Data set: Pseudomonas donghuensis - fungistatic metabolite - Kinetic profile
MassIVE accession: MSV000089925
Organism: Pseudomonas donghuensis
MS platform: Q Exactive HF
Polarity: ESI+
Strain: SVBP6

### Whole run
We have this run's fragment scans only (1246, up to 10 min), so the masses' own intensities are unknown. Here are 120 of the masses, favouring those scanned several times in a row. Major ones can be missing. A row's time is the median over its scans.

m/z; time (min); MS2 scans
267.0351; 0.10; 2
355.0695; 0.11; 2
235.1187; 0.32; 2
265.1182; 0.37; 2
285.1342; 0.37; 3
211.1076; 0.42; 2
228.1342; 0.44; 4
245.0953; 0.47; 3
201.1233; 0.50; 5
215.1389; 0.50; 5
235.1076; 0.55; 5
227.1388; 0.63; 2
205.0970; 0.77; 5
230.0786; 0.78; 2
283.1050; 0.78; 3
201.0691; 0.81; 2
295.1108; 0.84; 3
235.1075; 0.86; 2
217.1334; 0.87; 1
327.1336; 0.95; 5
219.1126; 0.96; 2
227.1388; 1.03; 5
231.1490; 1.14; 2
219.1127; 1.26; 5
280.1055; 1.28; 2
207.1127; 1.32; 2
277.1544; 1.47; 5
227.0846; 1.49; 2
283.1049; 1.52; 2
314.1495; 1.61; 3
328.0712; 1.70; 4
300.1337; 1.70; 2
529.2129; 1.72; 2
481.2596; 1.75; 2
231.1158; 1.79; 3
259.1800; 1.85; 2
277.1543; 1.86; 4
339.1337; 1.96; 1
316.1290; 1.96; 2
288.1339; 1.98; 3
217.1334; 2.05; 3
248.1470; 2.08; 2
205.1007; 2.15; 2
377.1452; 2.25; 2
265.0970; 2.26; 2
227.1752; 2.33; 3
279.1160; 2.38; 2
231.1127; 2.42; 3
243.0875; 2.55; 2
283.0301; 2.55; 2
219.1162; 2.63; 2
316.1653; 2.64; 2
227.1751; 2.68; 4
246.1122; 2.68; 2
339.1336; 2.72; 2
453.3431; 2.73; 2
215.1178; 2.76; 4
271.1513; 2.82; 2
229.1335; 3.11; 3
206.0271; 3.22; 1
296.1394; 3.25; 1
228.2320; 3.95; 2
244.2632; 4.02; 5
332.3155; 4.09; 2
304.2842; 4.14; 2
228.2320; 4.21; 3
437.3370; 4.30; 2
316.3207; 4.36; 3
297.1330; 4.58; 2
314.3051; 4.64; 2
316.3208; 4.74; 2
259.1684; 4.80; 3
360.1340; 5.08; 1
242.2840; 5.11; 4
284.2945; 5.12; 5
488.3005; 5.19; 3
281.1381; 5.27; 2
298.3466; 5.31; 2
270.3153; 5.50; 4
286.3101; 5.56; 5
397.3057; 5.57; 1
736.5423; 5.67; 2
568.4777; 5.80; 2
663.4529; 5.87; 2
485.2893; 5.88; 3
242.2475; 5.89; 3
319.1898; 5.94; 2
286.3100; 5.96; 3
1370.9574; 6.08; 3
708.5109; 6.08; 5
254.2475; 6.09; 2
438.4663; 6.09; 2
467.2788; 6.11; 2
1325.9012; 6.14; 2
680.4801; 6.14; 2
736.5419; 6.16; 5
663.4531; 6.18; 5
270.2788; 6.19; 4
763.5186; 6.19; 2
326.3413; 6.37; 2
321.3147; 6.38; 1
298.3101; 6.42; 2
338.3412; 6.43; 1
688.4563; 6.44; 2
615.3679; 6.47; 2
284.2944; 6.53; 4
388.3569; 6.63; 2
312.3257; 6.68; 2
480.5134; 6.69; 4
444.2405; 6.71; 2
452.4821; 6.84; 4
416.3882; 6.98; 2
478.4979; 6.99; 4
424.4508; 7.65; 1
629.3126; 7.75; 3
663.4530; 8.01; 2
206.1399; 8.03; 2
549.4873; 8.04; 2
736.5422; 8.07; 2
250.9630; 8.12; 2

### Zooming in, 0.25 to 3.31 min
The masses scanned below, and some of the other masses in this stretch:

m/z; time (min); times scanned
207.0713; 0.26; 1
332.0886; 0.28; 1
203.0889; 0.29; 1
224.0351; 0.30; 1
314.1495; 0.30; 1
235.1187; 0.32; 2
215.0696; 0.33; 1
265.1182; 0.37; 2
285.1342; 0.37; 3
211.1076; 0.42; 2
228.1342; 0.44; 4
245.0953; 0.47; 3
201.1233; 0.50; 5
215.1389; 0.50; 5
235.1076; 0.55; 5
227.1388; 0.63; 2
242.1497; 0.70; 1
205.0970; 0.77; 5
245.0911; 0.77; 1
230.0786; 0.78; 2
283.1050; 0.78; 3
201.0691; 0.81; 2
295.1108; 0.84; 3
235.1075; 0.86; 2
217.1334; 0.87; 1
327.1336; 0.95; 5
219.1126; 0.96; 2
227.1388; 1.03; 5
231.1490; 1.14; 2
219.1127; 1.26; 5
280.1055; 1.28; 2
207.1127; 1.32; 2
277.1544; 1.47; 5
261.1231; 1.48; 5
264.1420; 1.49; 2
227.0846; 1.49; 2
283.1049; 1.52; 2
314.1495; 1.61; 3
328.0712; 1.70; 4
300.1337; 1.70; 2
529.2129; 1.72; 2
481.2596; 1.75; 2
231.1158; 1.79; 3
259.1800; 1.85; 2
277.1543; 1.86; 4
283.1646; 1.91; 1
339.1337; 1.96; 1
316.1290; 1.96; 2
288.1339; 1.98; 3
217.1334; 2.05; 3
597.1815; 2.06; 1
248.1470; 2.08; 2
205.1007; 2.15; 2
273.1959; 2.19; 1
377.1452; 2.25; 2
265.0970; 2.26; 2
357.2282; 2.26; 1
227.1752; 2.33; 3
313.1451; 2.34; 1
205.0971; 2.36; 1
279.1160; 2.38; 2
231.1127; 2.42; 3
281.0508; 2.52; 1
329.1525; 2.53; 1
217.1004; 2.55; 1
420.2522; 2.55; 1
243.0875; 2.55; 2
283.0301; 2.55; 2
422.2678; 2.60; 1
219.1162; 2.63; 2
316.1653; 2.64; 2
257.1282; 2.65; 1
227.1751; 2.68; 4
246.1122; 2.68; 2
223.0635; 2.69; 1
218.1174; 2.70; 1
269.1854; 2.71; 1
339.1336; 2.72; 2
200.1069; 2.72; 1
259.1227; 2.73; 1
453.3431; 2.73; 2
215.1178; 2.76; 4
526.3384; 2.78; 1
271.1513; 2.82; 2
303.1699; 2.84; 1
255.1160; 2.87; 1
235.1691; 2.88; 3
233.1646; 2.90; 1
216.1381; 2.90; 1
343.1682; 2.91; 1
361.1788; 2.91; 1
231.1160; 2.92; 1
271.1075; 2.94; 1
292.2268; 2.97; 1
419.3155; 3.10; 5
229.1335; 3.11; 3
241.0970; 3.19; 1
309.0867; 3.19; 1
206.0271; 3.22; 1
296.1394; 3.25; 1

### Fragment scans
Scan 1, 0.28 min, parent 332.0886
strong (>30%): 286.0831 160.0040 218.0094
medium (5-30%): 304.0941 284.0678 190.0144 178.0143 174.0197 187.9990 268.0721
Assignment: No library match. Candidate ion formulas, none certain: C10H19N3NaO6S+, score 0.12. Precursor loses CO to 304.0941, CH2O2 to 286.0831.

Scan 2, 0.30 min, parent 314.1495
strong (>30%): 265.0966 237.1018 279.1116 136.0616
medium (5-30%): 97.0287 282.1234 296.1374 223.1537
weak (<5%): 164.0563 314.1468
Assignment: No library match. No confident formula. Precursor loses CH4O to 282.1234. Low-mass fragments fit 136.0616 C5H6N5+, 97.0287 C5H5O2+.

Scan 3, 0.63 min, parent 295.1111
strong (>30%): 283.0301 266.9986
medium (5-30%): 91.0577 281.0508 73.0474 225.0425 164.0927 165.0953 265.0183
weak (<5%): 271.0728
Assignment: Reads as metal adduct ion. Estimated probability 0.55.

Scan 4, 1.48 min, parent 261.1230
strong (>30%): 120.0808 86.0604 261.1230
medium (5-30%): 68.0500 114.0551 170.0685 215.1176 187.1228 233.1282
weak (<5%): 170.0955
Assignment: Likely cyclo(-L-Phe-D-6-Hyp), O=C1C(Cc2ccccc2)N=C(O)C2(O)CCCN12 or a close isomer (C14H16N2O3, [M+H]+). Estimated probability 0.73.
Peak formulas, by exact mass: 68.0500: C4H6N+; 86.0604: C4H8NO+; 114.0551: C5H8NO2+; 120.0808: C8H10N+; 170.0685: C7H10N2O3+•; 187.1228: C12H15N2+ (C2H2O3 lost); 215.1176: C13H15N2O+ (CH2O2 lost); 233.1282: C13H17N2O2+ (CO lost); 261.1230: C14H17N2O3+ precursor

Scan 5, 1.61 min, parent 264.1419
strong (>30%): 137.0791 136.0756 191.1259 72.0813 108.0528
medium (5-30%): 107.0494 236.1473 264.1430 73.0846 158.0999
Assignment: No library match. No confident formula. Precursor loses CO to 236.1473. Low-mass fragments fit 136.0756 C8H10NO+, 107.0494 C7H7O+, 72.0813 C4H10N+.

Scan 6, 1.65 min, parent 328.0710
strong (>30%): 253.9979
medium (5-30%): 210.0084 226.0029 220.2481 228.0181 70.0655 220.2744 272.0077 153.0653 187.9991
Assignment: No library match. No confident formula. Low-mass fragments fit 70.0655 C4H8N+.

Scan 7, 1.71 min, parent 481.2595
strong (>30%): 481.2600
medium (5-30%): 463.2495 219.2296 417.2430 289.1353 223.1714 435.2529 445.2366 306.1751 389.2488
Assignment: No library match. No confident formula. Precursor loses H2O to 463.2495, CH2O2 + H2O to 417.2430.

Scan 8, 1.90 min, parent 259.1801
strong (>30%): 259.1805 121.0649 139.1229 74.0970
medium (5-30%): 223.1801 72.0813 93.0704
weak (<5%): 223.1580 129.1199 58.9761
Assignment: Best ion formula, uncertain: C16H23N2O+. Estimated probability 0.78.
Peak formulas, by exact mass: 72.0813: C4H10N+; 74.0970: C4H12N+; 93.0704: C7H9+; 121.0649: C8H9O+; 139.1229: C8H15N2+; 259.1805: C16H23N2O+ precursor

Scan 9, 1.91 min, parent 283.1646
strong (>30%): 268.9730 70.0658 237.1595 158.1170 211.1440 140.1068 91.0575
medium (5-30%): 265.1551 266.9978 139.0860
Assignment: Best ion formula, uncertain: C14H23N2O4+. Estimated probability 0.51.
Peak formulas, by exact mass: 70.0658: C4H8N+; 139.0860: C7H11N2O+; 140.1068: C8H14NO+; 158.1170: C8H16NO2+; 211.1440: C11H19N2O2+ (C3H4O2 lost); 237.1595: C13H21N2O2+ (CH2O2 lost); 265.1551: C14H21N2O3+ (H2O lost)

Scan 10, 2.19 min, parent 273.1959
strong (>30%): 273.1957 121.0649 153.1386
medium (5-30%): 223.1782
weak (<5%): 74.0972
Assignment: C17H25N2O+; most likely C17H24N2O as [M+H]+. No structure assigned. Estimated probability 0.84.
Peak formulas, by exact mass: 74.0972: C4H12N+; 121.0649: C8H9O+; 153.1386: C9H17N2+; 273.1957: C17H25N2O+ precursor

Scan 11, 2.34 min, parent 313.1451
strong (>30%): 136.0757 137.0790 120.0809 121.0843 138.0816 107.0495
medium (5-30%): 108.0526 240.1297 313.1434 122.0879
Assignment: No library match. No confident formula. Low-mass fragments fit 120.0809 C8H10N+, 107.0495 C7H7O+.

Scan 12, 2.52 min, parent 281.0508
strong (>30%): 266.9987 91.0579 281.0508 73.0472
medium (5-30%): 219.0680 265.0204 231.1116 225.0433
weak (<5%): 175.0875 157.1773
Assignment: Reads as siloxane background ion. Estimated probability 0.95.

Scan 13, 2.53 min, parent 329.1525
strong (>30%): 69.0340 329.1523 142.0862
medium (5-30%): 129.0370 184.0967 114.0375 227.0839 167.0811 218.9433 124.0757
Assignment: Best ion formula, uncertain: C15H25N2O4S+. Estimated probability 0.65.
Peak formulas, by exact mass: 69.0340: C4H5O+; 114.0375: C5H8NS+; 124.0757: C7H10NO+; 129.0370: C6H9OS+; 142.0862: C7H12NO2+; 167.0811: C8H11N2O2+; 184.0967: C9H14NO3+; 329.1523: C15H25N2O4S+ precursor

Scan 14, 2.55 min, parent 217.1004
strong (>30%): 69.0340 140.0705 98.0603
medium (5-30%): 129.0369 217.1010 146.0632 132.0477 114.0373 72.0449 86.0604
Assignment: C9H17N2O2S+; most likely C9H16N2O2S as [M+H]+. No structure assigned. Estimated probability 0.83.
Peak formulas, by exact mass: 69.0340: C4H5O+; 72.0449: C3H6NO+; 86.0604: C4H8NO+; 98.0603: C5H8NO+; 114.0373: C5H8NS+; 129.0369: C6H9OS+ (C3H8N2O lost); 132.0477: C5H10NOS+ (C4H7NO lost); 140.0705: C7H10NO2+ (C2H7NS lost); 146.0632: C6H12NOS+ (C3H5NO lost); 217.1010: C9H17N2O2S+ precursor

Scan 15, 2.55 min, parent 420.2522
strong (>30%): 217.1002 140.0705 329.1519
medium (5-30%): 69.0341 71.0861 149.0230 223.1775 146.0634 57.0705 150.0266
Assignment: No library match. No confident formula. Low-mass fragments fit 149.0230 C8H5O3+, 140.0705 C7H10NO2+.

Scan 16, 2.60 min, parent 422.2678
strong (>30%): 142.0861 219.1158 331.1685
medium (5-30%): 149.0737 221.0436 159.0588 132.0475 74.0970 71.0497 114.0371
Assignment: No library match. Candidate ion formulas, none certain: C19H40N3O5S+, score 0.33. Low-mass fragments fit 142.0861 C7H12NO2+.

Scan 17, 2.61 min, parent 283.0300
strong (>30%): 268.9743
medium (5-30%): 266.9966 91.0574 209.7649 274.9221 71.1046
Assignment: Reads as inorganic or metal-containing ion. Estimated probability 0.80.

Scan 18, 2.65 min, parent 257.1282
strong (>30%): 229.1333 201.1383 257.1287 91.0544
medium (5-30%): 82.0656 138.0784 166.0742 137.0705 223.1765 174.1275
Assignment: The ion is C15H17N2O2+. Estimated probability 0.99. Class: Carboxylic acids and derivatives.
Peak formulas, by exact mass: 82.0656: C5H8N+; 91.0544: C7H7+; 137.0705: C7H9N2O+; 138.0784: C7H10N2O+•; 166.0742: C8H10N2O2+•; 174.1275: C12H16N+ (C3HNO2 lost); 201.1383: C13H17N2+ (C2O2 lost); 229.1333: C14H17N2O+ (CO lost); 257.1287: C15H17N2O2+ precursor

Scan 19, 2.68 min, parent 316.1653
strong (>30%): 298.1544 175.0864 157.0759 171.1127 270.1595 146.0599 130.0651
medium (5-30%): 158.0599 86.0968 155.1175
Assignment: [M+H]+ of C17H21N3O3; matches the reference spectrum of CC(C)CC1NC(=O)C2CC3(O)c4ccccc4NC3N2C1=O. Regioisomers cannot be ruled out by MS2.
Peak formulas, by exact mass: 86.0968: C5H12N+; 130.0651: C9H8N+; 146.0599: C9H8NO+; 155.1175: C8H15N2O+; 157.0759: C10H9N2+; 158.0599: C10H8NO+; 171.1127: C8H15N2O2+; 175.0864: C10H11N2O+; 270.1595: C16H20N3O+ (CH2O2 lost); 298.1544: C17H20N3O2+ (H2O lost)

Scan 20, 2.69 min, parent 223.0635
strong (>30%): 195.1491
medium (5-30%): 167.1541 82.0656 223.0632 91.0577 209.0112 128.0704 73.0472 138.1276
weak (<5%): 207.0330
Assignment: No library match. No confident formula. Low-mass fragments fit 82.0656 C5H8N+.

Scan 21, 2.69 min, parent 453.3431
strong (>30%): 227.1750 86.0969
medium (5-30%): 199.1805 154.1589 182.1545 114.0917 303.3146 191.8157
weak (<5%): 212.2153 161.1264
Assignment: The ion is C24H45N4O4+. Estimated probability 0.99.
Peak formulas, by exact mass: 86.0969: C5H12N+; 114.0917: C6H12NO+; 154.1589: C10H20N+; 182.1545: C11H20NO+; 199.1805: C11H23N2O+; 227.1750: C12H23N2O2+

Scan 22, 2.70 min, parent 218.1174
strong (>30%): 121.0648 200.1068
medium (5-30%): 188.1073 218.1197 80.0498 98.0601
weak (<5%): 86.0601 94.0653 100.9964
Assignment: C13H16NO2+; most likely C13H15NO2 as [M+H]+. No structure assigned. Estimated probability 0.86.
Structure candidates for C13H15NO2 [M+H]+, most likely first: 0.14 OCc1cccn1CCc1ccc(O)cc1 (in silico); 0.05 [4-[[3-(hydroxymethyl)pyrrol-1-yl]methyl]phenyl]methanol, OCc1ccc(Cn2ccc(CO)c2)cc1; 0.81 something else
Peak formulas, by exact mass: 80.0498: C5H6N+; 86.0601: C4H8NO+; 98.0601: C5H8NO+; 121.0648: C8H9O+ (C5H7NO lost); 188.1073: C12H14NO+ (CH2O lost); 200.1068: C13H14NO+ (H2O lost); 218.1197: C13H16NO2+ precursor

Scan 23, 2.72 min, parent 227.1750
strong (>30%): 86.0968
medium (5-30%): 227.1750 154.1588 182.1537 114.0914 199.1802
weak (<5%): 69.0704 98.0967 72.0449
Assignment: The ion is C12H23N2O2+. Estimated probability 1.00.
Peak formulas, by exact mass: 69.0704: C5H9+; 86.0968: C5H12N+; 114.0914: C6H12NO+; 154.1588: C10H20N+ (C2H3NO2 lost); 182.1537: C11H20NO+ (CH3NO lost); 199.1802: C11H23N2O+ (CO lost); 227.1750: C12H23N2O2+ precursor

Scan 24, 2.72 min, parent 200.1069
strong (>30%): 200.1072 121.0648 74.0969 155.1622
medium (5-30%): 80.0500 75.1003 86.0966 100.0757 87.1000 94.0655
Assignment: The ion is C13H14NO+.

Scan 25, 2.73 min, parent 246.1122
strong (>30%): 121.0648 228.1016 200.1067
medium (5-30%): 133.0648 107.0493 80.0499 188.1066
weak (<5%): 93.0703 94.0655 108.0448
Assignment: The ion is C14H16NO3+. Estimated probability 1.00.
Peak formulas, by exact mass: 80.0499: C5H6N+; 93.0703: C7H9+; 107.0493: C7H7O+; 121.0648: C8H9O+; 133.0648: C9H9O+; 188.1066: C12H14NO+ (C2H2O2 lost); 200.1067: C13H14NO+ (CH2O2 lost); 228.1016: C14H14NO2+ (H2O lost)

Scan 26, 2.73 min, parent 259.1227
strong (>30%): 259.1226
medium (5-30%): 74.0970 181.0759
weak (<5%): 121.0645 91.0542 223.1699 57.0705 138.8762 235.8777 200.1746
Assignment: C18H15N2+; most likely C18H14N2 as [M+H]+. No structure assigned.

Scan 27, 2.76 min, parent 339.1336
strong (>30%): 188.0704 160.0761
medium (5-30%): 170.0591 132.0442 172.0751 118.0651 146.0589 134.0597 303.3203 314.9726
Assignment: C19H19N2O4+; most likely C19H18N2O4 as [M+H]+. No structure assigned. Estimated probability 0.87.
Peak formulas, by exact mass: 118.0651: C8H8N+; 132.0442: C8H6NO+; 134.0597: C8H8NO+; 160.0761: C10H10NO+; 172.0751: C11H10NO+; 188.0704: C11H10NO2+

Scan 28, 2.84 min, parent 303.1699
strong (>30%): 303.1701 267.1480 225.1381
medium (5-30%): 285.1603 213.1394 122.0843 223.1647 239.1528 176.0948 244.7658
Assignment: C17H23N2O3+; most likely C17H22N2O3 as [M+H]+. No structure assigned. Estimated probability 0.95.
Peak formulas, by exact mass: 122.0843: C7H10N2+•; 176.0948: C10H12N2O+•; 213.1394: C14H17N2+ (C3H6O3 lost); 225.1381: C15H17N2+ (C2H6O3 lost); 285.1603: C17H21N2O2+ (H2O lost); 303.1701: C17H23N2O3+ precursor

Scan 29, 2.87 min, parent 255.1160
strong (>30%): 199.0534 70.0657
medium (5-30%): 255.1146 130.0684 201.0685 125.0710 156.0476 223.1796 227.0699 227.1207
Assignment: The ion is C12H19N2O2S+. Estimated probability 0.99.
Peak formulas, by exact mass: 70.0657: C4H8N+; 125.0710: C6H9N2O+; 130.0684: C6H12NS+; 156.0476: C7H10NOS+ (C5H9NO lost); 199.0534: C8H11N2O2S+ (C4H8 lost); 201.0685: C8H13N2O2S+ (C4H6 lost); 227.1207: C11H19N2OS+ (CO lost); 255.1146: C12H19N2O2S+ precursor

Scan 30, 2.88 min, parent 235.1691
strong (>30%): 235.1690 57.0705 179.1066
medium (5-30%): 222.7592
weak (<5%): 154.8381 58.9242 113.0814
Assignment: Tentatively 3,5-Ditert-butyl-4-hydroxybenzaldehyde, CC(C)(C)c1cc(C=O)cc(C(C)(C)C)c1O (C15H22O2, [M+H]+). Estimated probability 0.52.
Structure candidates for C15H22O2 [M+H]+, most likely first: 0.52 3,5-Ditert-butyl-4-hydroxybenzaldehyde, CC(C)(C)c1cc(C=O)cc(C(C)(C)C)c1O; 0.05 3,5-Di-tert-butylsalicylaldehyde, CC(C)(C)c1cc(C=O)c(O)c(C(C)(C)C)c1; 0.43 something else
Peak formulas, by exact mass: 57.0705: C4H9+; 179.1066: C11H15O2+ (C4H8 lost); 235.1690: C15H23O2+ precursor

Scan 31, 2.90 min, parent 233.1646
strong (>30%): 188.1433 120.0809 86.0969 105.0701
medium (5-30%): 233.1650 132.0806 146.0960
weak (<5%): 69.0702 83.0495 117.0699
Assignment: The ion is C14H21N2O+. Estimated probability 0.99.
Peak formulas, by exact mass: 69.0702: C5H9+; 86.0969: C5H12N+; 105.0701: C8H9+; 120.0809: C8H10N+; 132.0806: C9H10N+; 146.0960: C10H12N+ (C4H9NO lost); 188.1433: C13H18N+ (CH3NO lost); 233.1650: C14H21N2O+ precursor

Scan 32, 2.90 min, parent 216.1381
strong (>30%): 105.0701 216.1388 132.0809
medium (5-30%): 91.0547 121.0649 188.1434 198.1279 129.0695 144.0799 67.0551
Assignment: The ion is C14H18NO+. Estimated probability 0.98.
Peak formulas, by exact mass: 67.0551: C5H7+; 91.0547: C7H7+; 105.0701: C8H9+; 121.0649: C8H9O+ (C6H9N lost); 129.0695: C10H9+ (C4H9NO lost); 132.0809: C9H10N+ (C5H8O lost); 144.0799: C10H10N+ (C4H8O lost); 188.1434: C13H18N+ (CO lost); 198.1279: C14H16N+ (H2O lost); 216.1388: C14H18NO+ precursor

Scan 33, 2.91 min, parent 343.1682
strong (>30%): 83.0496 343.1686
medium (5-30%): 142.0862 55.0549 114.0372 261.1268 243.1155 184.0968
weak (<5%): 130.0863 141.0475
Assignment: Best ion formula, uncertain: C16H27N2O4S+. Estimated probability 0.71.
Peak formulas, by exact mass: 55.0549: C4H7+; 83.0496: C5H7O+; 114.0372: C5H8NS+; 130.0863: C6H12NO2+; 142.0862: C7H12NO2+; 184.0968: C9H14NO3+; 243.1155: C11H19N2O2S+; 261.1268: C11H21N2O3S+ (C5H6O lost); 343.1686: C16H27N2O4S+ precursor

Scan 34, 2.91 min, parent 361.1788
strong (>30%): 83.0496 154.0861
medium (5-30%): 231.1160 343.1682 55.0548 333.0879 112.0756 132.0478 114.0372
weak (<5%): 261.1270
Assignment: C16H29N2O5S+; most likely C16H28N2O5S as [M+H]+. No structure assigned. Estimated probability 0.99.
Peak formulas, by exact mass: 55.0548: C4H7+; 83.0496: C5H7O+; 112.0756: C6H10NO+; 114.0372: C5H8NS+; 132.0478: C5H10NOS+; 154.0861: C8H12NO2+; 231.1160: C10H19N2O2S+; 261.1270: C11H21N2O3S+; 343.1682: C16H27N2O4S+ (H2O lost)

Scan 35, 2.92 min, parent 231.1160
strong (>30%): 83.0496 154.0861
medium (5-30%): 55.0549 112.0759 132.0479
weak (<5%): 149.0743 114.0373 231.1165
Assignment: C10H19N2O2S+; most likely C10H18N2O2S as [M+H]+. No structure assigned. Estimated probability 0.89. Class: Carboxylic acids and derivatives.
Peak formulas, by exact mass: 55.0549: C4H7+; 83.0496: C5H7O+; 112.0759: C6H10NO+; 132.0479: C5H10NOS+ (C5H9NO lost); 149.0743: C5H13N2OS+ (C5H6O lost); 154.0861: C8H12NO2+ (C2H7NS lost); 231.1165: C10H19N2O2S+ precursor

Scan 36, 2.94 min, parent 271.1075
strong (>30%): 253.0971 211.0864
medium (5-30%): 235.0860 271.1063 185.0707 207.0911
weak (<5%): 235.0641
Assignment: C15H15N2O3+; most likely C15H14N2O3 as [M+H]+. No structure assigned. Estimated probability 0.86.
Peak formulas, by exact mass: 185.0707: C11H9N2O+ (C4H6O2 lost); 207.0911: C14H11N2+ (CH2O2 + H2O lost); 211.0864: C13H11N2O+ (C2H4O2 lost); 235.0860: C15H11N2O+ (2 H2O lost); 253.0971: C15H13N2O2+ (H2O lost); 271.1063: C15H15N2O3+ precursor

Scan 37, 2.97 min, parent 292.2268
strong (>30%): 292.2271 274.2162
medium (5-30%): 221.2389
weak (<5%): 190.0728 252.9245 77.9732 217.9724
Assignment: The ion is C18H30NO2+. Estimated probability 0.96.
Peak formulas, by exact mass: 274.2162: C18H28NO+ (H2O lost); 292.2271: C18H30NO2+ precursor

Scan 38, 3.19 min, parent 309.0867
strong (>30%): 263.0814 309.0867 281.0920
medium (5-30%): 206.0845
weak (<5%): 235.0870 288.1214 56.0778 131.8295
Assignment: [M+H]+ of C17H12N2O4, probably Flazin, O=C(O)c1cc2c([nH]c3ccccc32)c(-c2ccc(CO)o2)n1. Estimated probability 0.76.
Structure candidates for C17H12N2O4 [M+H]+, most likely first: 0.76 Flazin, O=C(O)c1cc2c([nH]c3ccccc32)c(-c2ccc(CO)o2)n1; 0.24 something else
Peak formulas, by exact mass: 235.0870: C15H11N2O+ (C2H2O3 lost); 263.0814: C16H11N2O2+ (CH2O2 lost); 281.0920: C16H13N2O3+ (CO lost); 309.0867: C17H13N2O4+ precursor

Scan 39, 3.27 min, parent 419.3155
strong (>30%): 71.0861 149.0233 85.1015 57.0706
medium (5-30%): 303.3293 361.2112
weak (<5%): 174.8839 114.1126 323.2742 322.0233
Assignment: C26H43O4+; most likely C26H42O4 as [M+H]+. No structure assigned. Estimated probability 0.97. Class: Benzene and substituted derivatives.
Peak formulas, by exact mass: 57.0706: C4H9+; 71.0861: C5H11+; 85.1015: C6H13+; 149.0233: C8H5O3+; 323.2742: C24H35+

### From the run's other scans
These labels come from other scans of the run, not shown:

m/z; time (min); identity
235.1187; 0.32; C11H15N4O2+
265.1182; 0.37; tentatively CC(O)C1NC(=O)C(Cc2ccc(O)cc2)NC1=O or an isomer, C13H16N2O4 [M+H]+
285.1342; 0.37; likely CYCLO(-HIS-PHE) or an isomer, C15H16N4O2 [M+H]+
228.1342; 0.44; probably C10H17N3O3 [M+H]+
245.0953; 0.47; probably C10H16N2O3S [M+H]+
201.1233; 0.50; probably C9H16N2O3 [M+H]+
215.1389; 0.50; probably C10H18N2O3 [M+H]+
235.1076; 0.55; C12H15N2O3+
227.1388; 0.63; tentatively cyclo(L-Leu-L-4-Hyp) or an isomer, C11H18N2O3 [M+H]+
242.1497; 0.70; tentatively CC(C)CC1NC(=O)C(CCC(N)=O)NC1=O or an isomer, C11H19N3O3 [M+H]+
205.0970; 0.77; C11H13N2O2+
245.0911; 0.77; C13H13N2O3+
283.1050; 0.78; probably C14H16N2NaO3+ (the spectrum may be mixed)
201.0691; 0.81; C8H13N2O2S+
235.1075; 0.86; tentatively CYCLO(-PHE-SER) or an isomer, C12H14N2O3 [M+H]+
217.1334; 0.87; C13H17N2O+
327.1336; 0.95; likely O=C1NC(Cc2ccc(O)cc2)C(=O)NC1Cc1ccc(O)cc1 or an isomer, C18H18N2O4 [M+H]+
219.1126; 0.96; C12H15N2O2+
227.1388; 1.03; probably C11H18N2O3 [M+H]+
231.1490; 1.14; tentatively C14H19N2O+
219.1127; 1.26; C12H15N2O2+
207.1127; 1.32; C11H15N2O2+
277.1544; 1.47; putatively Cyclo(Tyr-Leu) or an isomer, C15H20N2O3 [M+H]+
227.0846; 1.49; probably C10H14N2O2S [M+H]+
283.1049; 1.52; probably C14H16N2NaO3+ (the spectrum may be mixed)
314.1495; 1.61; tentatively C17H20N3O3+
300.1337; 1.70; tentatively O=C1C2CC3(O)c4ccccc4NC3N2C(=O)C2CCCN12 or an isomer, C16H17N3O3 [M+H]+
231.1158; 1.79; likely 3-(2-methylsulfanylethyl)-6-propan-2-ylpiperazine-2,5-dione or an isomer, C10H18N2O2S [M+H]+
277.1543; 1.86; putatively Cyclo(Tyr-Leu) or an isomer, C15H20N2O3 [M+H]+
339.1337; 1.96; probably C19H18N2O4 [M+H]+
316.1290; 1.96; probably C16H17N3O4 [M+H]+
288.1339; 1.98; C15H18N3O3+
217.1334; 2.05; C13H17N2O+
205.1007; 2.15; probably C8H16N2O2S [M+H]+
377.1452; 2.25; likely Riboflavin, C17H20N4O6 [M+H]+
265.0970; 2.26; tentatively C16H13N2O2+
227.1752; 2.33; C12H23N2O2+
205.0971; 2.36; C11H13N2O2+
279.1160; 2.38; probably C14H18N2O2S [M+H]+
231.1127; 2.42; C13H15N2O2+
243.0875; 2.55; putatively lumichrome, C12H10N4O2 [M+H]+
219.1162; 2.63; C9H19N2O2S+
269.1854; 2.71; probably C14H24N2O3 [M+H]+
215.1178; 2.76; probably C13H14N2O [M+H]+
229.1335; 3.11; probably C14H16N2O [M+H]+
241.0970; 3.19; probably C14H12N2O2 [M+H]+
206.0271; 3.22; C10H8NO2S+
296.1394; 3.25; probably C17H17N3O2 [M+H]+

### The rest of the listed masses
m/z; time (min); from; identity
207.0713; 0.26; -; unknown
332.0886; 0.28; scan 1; unknown
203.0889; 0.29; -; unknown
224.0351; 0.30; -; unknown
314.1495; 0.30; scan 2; unknown
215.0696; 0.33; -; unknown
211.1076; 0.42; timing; probably [M+H-NH3]+ of the molecule that gives 228.1342 (C10H17N3O3)
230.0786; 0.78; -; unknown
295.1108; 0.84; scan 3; probably a metal adduct ion
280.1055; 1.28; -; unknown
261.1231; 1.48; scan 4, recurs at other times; likely cyclo(-L-Phe-D-6-Hyp) or an isomer, C14H16N2O3 [M+H]+ (perhaps background, or a peak's tail)
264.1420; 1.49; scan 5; unknown
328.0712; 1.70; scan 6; unknown
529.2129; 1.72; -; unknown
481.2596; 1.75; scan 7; unknown
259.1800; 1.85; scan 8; tentatively C16H23N2O+
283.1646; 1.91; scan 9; tentatively C14H23N2O4+
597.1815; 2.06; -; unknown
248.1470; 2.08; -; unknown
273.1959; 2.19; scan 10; probably C17H24N2O [M+H]+
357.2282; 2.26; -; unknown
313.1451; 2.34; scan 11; unknown
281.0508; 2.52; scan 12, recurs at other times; probably a siloxane background ion (perhaps background, or a peak's tail)
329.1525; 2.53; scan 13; tentatively C15H25N2O4S+
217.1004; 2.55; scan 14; probably C9H16N2O2S [M+H]+
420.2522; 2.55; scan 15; unknown
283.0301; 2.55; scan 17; probably an inorganic or metal-containing ion
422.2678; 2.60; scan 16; unknown
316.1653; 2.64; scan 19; putatively CC(C)CC1NC(=O)C2CC3(O)c4ccccc4NC3N2C1=O or an isomer, C17H21N3O3 [M+H]+
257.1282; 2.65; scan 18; C15H17N2O2+
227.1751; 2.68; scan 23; C12H23N2O2+
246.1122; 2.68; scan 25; C14H16NO3+
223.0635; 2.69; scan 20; unknown
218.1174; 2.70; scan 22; probably C13H15NO2 [M+H]+
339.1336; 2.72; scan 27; probably C19H18N2O4 [M+H]+
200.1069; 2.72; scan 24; probably C13H14NO+
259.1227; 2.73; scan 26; probably C18H14N2 [M+H]+
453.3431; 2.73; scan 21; C24H45N4O4+
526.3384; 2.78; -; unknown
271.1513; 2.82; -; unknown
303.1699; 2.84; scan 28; probably C17H22N2O3 [M+H]+
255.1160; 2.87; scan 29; C12H19N2O2S+
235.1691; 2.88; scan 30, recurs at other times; tentatively 3,5-Ditert-butyl-4-hydroxybenzaldehyde, C15H22O2 [M+H]+, usually a lab contaminant (perhaps background, or a peak's tail)
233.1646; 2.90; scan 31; C14H21N2O+
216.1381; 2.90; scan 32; C14H18NO+
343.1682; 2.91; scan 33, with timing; probably [M+H-H2O]+ of the molecule that gives 361.1788 (C16H28N2O5S)
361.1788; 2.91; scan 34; probably C16H28N2O5S [M+H]+
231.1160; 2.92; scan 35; probably C10H18N2O2S [M+H]+
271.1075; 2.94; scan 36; probably C15H14N2O3 [M+H]+
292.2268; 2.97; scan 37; C18H30NO2+
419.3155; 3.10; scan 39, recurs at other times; probably C26H42O4 [M+H]+ (perhaps background, or a peak's tail)
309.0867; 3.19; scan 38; likely Flazin, C17H12N2O4 [M+H]+

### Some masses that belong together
- At 0.44 min, 2 masses probably come from one molecule, C10H17N3O3: 228.1342 [M+H]+ and 211.1076 [M+H-NH3]+.
- At 2.91 min, 2 masses probably come from one molecule, C16H28N2O5S: 361.1788 [M+H]+ and 343.1682 [M+H-H2O]+.